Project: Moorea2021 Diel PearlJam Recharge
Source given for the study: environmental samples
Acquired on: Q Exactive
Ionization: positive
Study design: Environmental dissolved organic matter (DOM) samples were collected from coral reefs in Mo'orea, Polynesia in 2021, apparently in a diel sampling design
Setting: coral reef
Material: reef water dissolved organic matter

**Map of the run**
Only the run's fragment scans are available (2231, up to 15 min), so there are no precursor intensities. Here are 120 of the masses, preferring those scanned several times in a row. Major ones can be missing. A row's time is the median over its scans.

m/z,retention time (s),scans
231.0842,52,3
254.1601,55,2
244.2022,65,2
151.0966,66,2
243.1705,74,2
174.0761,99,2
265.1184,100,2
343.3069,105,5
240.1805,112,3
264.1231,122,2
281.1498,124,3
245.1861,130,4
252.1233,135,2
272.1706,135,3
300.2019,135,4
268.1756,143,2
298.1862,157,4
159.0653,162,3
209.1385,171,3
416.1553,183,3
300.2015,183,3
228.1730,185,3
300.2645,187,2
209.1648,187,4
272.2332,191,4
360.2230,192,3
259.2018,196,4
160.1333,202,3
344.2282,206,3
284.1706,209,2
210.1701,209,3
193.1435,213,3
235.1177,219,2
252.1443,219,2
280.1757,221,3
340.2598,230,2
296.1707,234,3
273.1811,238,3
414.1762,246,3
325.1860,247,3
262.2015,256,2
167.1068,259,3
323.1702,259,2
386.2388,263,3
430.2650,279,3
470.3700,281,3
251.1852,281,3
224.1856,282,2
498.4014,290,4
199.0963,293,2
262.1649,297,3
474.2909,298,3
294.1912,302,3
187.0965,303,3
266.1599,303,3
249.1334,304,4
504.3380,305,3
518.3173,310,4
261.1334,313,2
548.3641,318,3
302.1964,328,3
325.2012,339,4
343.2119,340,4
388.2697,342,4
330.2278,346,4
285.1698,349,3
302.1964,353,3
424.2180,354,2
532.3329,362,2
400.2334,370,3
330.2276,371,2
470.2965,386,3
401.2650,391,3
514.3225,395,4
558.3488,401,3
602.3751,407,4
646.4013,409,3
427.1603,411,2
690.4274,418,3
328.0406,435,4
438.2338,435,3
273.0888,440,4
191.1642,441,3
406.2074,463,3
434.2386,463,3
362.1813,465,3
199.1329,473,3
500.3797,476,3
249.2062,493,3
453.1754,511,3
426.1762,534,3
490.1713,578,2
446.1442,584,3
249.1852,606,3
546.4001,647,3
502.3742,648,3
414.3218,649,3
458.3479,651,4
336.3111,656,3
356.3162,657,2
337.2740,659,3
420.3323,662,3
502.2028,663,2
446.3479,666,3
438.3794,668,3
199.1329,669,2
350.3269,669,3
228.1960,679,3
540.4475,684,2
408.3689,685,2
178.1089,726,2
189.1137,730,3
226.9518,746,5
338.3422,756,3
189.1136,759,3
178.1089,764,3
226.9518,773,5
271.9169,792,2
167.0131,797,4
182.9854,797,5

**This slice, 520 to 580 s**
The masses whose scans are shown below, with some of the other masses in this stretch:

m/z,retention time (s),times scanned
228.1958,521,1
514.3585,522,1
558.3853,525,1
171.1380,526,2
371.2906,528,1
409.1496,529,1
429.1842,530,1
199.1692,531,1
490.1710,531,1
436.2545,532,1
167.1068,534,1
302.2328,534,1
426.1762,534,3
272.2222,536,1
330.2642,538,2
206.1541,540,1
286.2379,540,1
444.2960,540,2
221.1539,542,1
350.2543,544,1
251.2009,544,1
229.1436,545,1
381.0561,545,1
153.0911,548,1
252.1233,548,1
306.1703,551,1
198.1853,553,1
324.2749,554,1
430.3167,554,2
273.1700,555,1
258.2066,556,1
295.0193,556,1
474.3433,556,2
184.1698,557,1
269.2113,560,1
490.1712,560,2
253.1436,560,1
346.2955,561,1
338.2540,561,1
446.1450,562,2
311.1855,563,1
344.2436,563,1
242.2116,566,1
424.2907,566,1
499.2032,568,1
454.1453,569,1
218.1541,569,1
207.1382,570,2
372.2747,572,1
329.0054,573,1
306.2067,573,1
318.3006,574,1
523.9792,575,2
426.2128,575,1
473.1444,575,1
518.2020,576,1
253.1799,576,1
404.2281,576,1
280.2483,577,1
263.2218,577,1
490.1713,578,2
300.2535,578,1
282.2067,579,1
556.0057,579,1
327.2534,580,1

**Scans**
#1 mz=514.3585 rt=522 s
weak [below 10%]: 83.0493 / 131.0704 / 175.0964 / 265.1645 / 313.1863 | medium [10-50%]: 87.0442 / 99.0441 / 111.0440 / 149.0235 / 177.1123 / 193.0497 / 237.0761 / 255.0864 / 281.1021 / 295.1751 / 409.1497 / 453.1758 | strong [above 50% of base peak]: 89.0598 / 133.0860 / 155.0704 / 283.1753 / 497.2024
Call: Ion C24H52NO10+, likely [M+NH4]+ of C24H48O10; structure open. Confidence 0.95.

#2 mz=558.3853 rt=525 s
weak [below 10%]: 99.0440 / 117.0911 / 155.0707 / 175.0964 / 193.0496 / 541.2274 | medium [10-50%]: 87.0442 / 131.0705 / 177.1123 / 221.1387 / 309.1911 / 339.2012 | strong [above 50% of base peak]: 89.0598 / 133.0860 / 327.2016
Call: Ion C26H56NO11+, likely [M+NH4]+ of C26H52O11; structure open. Confidence 0.96.

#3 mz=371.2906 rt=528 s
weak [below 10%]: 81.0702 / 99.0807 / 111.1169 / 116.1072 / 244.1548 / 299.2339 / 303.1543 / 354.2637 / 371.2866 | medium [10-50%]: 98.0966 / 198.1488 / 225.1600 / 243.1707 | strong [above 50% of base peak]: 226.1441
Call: Composition C20H39N2O4+; not identified further. Confidence 0.96.

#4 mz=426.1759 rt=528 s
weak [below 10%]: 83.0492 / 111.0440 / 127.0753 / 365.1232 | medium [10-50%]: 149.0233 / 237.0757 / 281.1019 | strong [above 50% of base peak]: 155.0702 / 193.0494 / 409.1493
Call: Ion C20H28NO9+, likely [M+NH4]+ of C20H24O9; structure open. Confidence 0.94. Class: Carboxylic acids and derivatives.
Chance of each structure for C20H24O9 [M+NH4]+: O=C1CCCCC(=O)OCCOC(=O)c2cccc(c2)C(=O)OCCOCCO1: 0.10 | O=C1CCCCC(=O)OCCOC(=O)c2ccccc2C(=O)OCCOCCO1: 0.05 | other: 0.85

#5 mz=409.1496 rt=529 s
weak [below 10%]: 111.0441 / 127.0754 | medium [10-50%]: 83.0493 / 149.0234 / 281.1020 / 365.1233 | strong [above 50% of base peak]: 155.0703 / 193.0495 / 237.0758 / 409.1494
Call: Fragments: 281.1020 C14H17O6+, 237.0758 C12H13O5+, 193.0495 C10H9O4+, 155.0703 C8H11O3+, 149.0234 C8H5O3+, 83.0493 C5H7O+. Composition C20H25O9+; not identified further. Confidence 0.99.

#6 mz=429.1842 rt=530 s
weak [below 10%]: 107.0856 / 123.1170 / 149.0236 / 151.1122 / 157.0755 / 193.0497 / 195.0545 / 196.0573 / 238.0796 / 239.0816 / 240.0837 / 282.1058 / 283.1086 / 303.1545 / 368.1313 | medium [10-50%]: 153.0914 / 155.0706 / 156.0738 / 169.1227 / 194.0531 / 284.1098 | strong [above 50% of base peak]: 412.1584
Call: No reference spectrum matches. No confident formula. Precursor loses NH3 to 412.1584. By mass alone: 169.1227 C10H17O2+, 155.0706 C8H11O3+, 153.0914 C9H13O2+, 123.1170 C9H15+, 107.0856 C8H11+.

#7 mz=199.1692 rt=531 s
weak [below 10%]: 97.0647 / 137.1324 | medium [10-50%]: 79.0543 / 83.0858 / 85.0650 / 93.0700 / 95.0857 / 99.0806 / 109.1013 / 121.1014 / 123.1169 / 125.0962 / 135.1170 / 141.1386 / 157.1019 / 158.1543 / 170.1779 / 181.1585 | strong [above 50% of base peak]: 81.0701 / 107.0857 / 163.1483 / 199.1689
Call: Composition C12H23O2+; not identified further. Confidence 1.00.

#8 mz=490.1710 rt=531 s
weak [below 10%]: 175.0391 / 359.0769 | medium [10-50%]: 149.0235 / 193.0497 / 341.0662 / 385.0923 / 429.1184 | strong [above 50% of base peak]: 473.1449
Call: Ion C24H28NO10+, likely [M+NH4]+ of C24H24O10; structure open. Confidence 0.99. Class: Carboxylic acids and derivatives.
Chance of each structure for C24H24O10 [M+NH4]+: O=C1OCCOCCOC(=O)c2ccc(cc2)C(=O)OCCOCCOC(=O)c2ccc1cc2: 0.22 | O=C1OCCOCCOC(=O)c2cccc(c2)C(=O)OCCOCCOC(=O)c2cccc1c2: 0.13 | O=C1OCCOCCOC(=O)c2ccccc2C(=O)OCCOCCOC(=O)c2ccccc21: 0.05 | other: 0.60

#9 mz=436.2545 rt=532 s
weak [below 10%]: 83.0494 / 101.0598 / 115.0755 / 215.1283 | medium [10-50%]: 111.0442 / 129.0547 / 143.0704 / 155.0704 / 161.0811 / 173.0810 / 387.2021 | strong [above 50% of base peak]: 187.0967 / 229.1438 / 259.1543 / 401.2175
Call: Ion C20H38NO9+, likely [M+NH4]+ of C20H34O9; structure open. Confidence 1.00.

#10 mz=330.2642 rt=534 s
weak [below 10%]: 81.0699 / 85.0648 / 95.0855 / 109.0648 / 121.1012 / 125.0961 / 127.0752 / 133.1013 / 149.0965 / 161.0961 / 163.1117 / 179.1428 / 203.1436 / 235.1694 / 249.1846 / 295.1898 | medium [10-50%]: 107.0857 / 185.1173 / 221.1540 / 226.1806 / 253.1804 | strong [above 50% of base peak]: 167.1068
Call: Composition C18H36NO4+; not identified further. Confidence 0.94.

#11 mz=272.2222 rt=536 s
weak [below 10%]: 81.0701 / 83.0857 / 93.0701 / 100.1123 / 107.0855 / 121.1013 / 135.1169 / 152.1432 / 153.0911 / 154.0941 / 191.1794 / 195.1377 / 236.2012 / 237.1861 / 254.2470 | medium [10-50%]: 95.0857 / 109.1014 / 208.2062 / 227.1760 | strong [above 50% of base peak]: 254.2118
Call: Assigned ions: 254.2118 C15H28NO2+, 208.2062 C14H26N+, 191.1794 C14H23+, 109.1014 C8H13+, 100.1123 C6H14N+, 95.0857 C7H11+. Ion C15H30NO3+, likely [M+H]+ of C15H29NO3; structure open. Confidence 0.96.
Chance of each structure for C15H29NO3 [M+H]+: 15-amino-15-oxopentadecanoic acid, NC(=O)CCCCCCCCCCCCCC(=O)O (in silico): 0.16 | other: 0.84

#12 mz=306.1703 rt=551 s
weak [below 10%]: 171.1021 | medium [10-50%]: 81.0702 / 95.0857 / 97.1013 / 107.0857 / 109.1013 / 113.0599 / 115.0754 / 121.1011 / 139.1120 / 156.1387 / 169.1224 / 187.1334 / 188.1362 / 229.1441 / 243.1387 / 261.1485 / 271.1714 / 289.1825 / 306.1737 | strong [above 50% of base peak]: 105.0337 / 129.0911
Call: Peaks explained: 129.0911 C7H13O2+, 113.0599 C6H9O2+, 105.0337 C7H5O+, 95.0857 C7H11+. Tentative composition C17H24NO4+. Confidence 0.61.

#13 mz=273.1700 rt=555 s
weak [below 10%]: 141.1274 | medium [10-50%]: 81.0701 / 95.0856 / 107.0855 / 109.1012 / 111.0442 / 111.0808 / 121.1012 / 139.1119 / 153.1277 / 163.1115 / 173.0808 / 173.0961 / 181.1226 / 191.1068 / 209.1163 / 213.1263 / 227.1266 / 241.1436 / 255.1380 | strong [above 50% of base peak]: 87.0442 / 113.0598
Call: Tentative composition C14H25O5+. Confidence 0.60.

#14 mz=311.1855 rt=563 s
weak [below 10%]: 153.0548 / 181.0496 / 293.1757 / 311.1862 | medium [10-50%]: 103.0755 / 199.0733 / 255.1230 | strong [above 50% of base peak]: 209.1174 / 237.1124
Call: Ion C17H27O5+, likely [M+H]+ of C17H26O5; structure open. Confidence 0.82.

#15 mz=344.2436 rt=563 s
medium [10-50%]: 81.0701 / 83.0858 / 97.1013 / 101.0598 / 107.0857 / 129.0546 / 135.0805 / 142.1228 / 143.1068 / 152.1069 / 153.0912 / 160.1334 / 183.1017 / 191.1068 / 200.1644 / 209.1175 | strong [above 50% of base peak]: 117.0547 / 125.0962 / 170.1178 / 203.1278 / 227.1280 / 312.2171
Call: Fragment formulas: 312.2171 C17H30NO4+, 117.0547 C5H9O3+. Tentative composition C18H34NO5+. Confidence 0.84.

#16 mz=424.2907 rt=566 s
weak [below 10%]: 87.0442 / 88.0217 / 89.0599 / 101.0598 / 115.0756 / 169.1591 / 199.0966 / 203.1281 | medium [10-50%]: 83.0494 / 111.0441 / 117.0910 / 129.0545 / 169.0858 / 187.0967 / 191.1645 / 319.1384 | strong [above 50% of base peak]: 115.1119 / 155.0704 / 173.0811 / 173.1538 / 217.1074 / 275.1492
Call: Ion C20H42NO8+, likely [M+NH4]+ of C20H38O8; structure open. Confidence 0.97.

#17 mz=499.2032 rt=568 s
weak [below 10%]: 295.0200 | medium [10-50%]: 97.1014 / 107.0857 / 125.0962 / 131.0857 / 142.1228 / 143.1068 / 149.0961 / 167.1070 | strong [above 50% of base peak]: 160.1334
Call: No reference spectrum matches. No confident formula. By mass alone: 160.1334 C8H18NO2+, 149.0961 C10H13O+, 142.1228 C8H16NO+, 125.0962 C8H13O+, 107.0857 C8H11+.

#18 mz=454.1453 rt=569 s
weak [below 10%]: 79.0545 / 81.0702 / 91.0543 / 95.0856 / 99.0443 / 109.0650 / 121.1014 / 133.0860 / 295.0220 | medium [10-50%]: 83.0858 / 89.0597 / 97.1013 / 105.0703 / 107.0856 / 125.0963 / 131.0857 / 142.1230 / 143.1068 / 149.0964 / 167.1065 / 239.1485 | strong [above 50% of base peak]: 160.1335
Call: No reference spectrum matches. Tentative formulas, best first: C15H30NNaO11P+, score 0.18; C19H24N3O10+, score 0.10. By mass alone: 160.1335 C8H18NO2+, 149.0964 C10H13O+, 125.0963 C8H13O+, 107.0856 C8H11+, 97.1013 C7H13+.

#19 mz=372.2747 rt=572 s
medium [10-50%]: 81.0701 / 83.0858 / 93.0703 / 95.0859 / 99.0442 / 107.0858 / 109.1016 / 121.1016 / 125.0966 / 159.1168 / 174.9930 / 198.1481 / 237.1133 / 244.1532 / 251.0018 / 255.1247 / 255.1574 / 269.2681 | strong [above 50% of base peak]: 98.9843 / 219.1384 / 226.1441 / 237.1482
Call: Tentative composition C20H38NO5+. Confidence 0.82.

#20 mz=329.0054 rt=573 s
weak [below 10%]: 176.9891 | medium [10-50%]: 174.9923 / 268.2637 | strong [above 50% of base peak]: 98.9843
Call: Tentative composition C9H19Cl3O4P+. What was isolated is the M+2 isotope of that ion. Confidence 0.68.

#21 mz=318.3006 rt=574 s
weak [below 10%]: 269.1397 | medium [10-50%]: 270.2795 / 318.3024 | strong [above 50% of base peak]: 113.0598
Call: Tentative composition C18H40NO3+. Confidence 0.85.

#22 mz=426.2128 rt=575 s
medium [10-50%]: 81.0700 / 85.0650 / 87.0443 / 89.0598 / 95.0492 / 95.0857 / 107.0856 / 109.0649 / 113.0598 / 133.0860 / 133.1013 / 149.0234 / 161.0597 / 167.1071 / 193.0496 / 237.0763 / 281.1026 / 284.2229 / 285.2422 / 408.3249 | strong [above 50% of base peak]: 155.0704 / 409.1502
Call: Assigned ions: 193.0496 C10H9O4+, 161.0597 C10H9O2+, 155.0704 C8H11O3+. Ion C21H32NO8+, likely [M+NH4]+ of C21H28O8; structure open. Confidence 0.80.

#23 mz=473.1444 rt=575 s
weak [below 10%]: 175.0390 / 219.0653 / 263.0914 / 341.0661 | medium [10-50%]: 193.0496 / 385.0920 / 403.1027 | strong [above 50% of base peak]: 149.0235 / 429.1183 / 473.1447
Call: Fragments: 429.1183 C22H21O9+, 149.0235 C8H5O3+. Composition C24H25O10+; not identified further. Confidence 0.90.

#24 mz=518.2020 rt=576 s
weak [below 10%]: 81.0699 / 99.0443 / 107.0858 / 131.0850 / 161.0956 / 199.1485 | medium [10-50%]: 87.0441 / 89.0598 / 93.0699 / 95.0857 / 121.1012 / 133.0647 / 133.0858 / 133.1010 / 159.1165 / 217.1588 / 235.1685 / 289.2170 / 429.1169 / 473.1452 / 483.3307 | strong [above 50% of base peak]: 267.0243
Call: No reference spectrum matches. No confident formula. Precursor loses C2H7N to 473.1452. By mass alone: 159.1165 C12H15+, 133.0858 C6H13O3+, 121.1012 C9H13+, 93.0699 C7H9+, 89.0598 C4H9O2+. Often a marker: 133.0858 (polyethylene glycol unit), 89.0598 (polyethylene glycol unit); isomers are possible.

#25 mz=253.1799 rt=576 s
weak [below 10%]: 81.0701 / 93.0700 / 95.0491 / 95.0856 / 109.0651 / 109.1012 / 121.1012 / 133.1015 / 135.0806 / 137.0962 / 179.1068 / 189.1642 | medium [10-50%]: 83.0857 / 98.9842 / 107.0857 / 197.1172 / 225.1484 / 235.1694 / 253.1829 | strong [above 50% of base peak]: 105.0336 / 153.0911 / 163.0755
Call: Assigned product ions: 235.1694 C15H23O2+, 225.1484 C13H21O3+, 197.1172 C11H17O3+, 153.0911 C9H13O2+, 107.0857 C8H11+, 105.0336 C7H5O+. Composition C15H25O3+; not identified further. Confidence 1.00.

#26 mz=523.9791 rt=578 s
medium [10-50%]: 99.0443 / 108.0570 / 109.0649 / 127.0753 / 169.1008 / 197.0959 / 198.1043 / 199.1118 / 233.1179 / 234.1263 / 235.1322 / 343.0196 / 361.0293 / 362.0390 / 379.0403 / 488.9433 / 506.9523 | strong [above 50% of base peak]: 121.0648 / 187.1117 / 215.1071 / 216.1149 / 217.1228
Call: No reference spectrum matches. Tentative formulas, best first: C16H19BrN3O8S2+, score 0.37. Precursor loses NH3 to 506.9523. By mass alone: 127.0753 C7H11O2+, 121.0648 C8H9O+, 109.0649 C7H9O+, 99.0443 C5H7O2+.

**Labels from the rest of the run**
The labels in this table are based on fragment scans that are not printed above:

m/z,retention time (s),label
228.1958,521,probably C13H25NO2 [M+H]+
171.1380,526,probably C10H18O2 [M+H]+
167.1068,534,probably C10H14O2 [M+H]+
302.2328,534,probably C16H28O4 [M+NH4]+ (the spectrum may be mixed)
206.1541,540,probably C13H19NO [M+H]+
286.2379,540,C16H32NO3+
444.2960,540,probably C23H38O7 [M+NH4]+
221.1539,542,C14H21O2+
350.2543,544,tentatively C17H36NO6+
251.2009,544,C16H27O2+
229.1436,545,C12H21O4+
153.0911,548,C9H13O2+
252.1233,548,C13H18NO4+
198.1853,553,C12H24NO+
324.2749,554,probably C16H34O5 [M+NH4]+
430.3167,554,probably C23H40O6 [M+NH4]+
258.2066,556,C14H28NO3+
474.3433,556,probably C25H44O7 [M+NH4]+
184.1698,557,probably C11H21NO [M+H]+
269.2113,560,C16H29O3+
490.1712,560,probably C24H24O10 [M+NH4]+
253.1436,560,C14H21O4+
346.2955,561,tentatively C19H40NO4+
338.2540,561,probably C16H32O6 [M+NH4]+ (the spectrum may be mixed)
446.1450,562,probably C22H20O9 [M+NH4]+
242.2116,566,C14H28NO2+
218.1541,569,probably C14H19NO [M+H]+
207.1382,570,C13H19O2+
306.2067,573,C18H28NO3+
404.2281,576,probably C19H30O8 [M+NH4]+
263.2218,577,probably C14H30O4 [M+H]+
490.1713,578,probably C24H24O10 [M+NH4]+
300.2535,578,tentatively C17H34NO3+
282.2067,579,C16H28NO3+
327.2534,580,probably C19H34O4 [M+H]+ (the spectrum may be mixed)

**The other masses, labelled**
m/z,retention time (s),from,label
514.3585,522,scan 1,probably C24H48O10 [M+NH4]+
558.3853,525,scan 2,probably C26H52O11 [M+NH4]+
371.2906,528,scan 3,C20H39N2O4+
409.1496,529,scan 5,C20H25O9+
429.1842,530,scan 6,unassigned
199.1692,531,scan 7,C12H23O2+
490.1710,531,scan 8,probably C24H24O10 [M+NH4]+
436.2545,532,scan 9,probably C20H34O9 [M+NH4]+
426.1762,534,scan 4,probably C20H24O9 [M+NH4]+
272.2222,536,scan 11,probably C15H29NO3 [M+H]+
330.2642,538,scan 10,C18H36NO4+
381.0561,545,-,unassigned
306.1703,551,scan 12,tentatively C17H24NO4+
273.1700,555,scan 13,tentatively C14H25O5+
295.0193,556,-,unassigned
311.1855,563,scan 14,probably C17H26O5 [M+H]+
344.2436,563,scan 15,tentatively C18H34NO5+
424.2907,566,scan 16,probably C20H38O8 [M+NH4]+
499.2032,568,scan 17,unassigned
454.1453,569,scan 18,unassigned
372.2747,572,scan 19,tentatively C20H38NO5+
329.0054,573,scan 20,perhaps an isotope peak of C9H19Cl3O4P+
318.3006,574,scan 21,tentatively C18H40NO3+
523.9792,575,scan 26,unassigned
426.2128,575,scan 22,probably C21H28O8 [M+NH4]+
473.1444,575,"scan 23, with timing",probably [M+H]+ of the molecule that gives 490.1713 (C24H24O10)
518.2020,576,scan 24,unassigned
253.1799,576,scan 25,C15H25O3+
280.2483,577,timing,probably [M+NH4]+ of the molecule that gives 263.2218 (C14H30O4)
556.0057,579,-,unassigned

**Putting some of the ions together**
- At 577 s, 2 masses probably come from one molecule, C14H30O4: 263.2218 [M+H]+ and 280.2483 [M+NH4]+.
- At 578 s, 2 masses probably come from one molecule, C24H24O10: 490.1713 [M+NH4]+ and 473.1444 [M+H]+.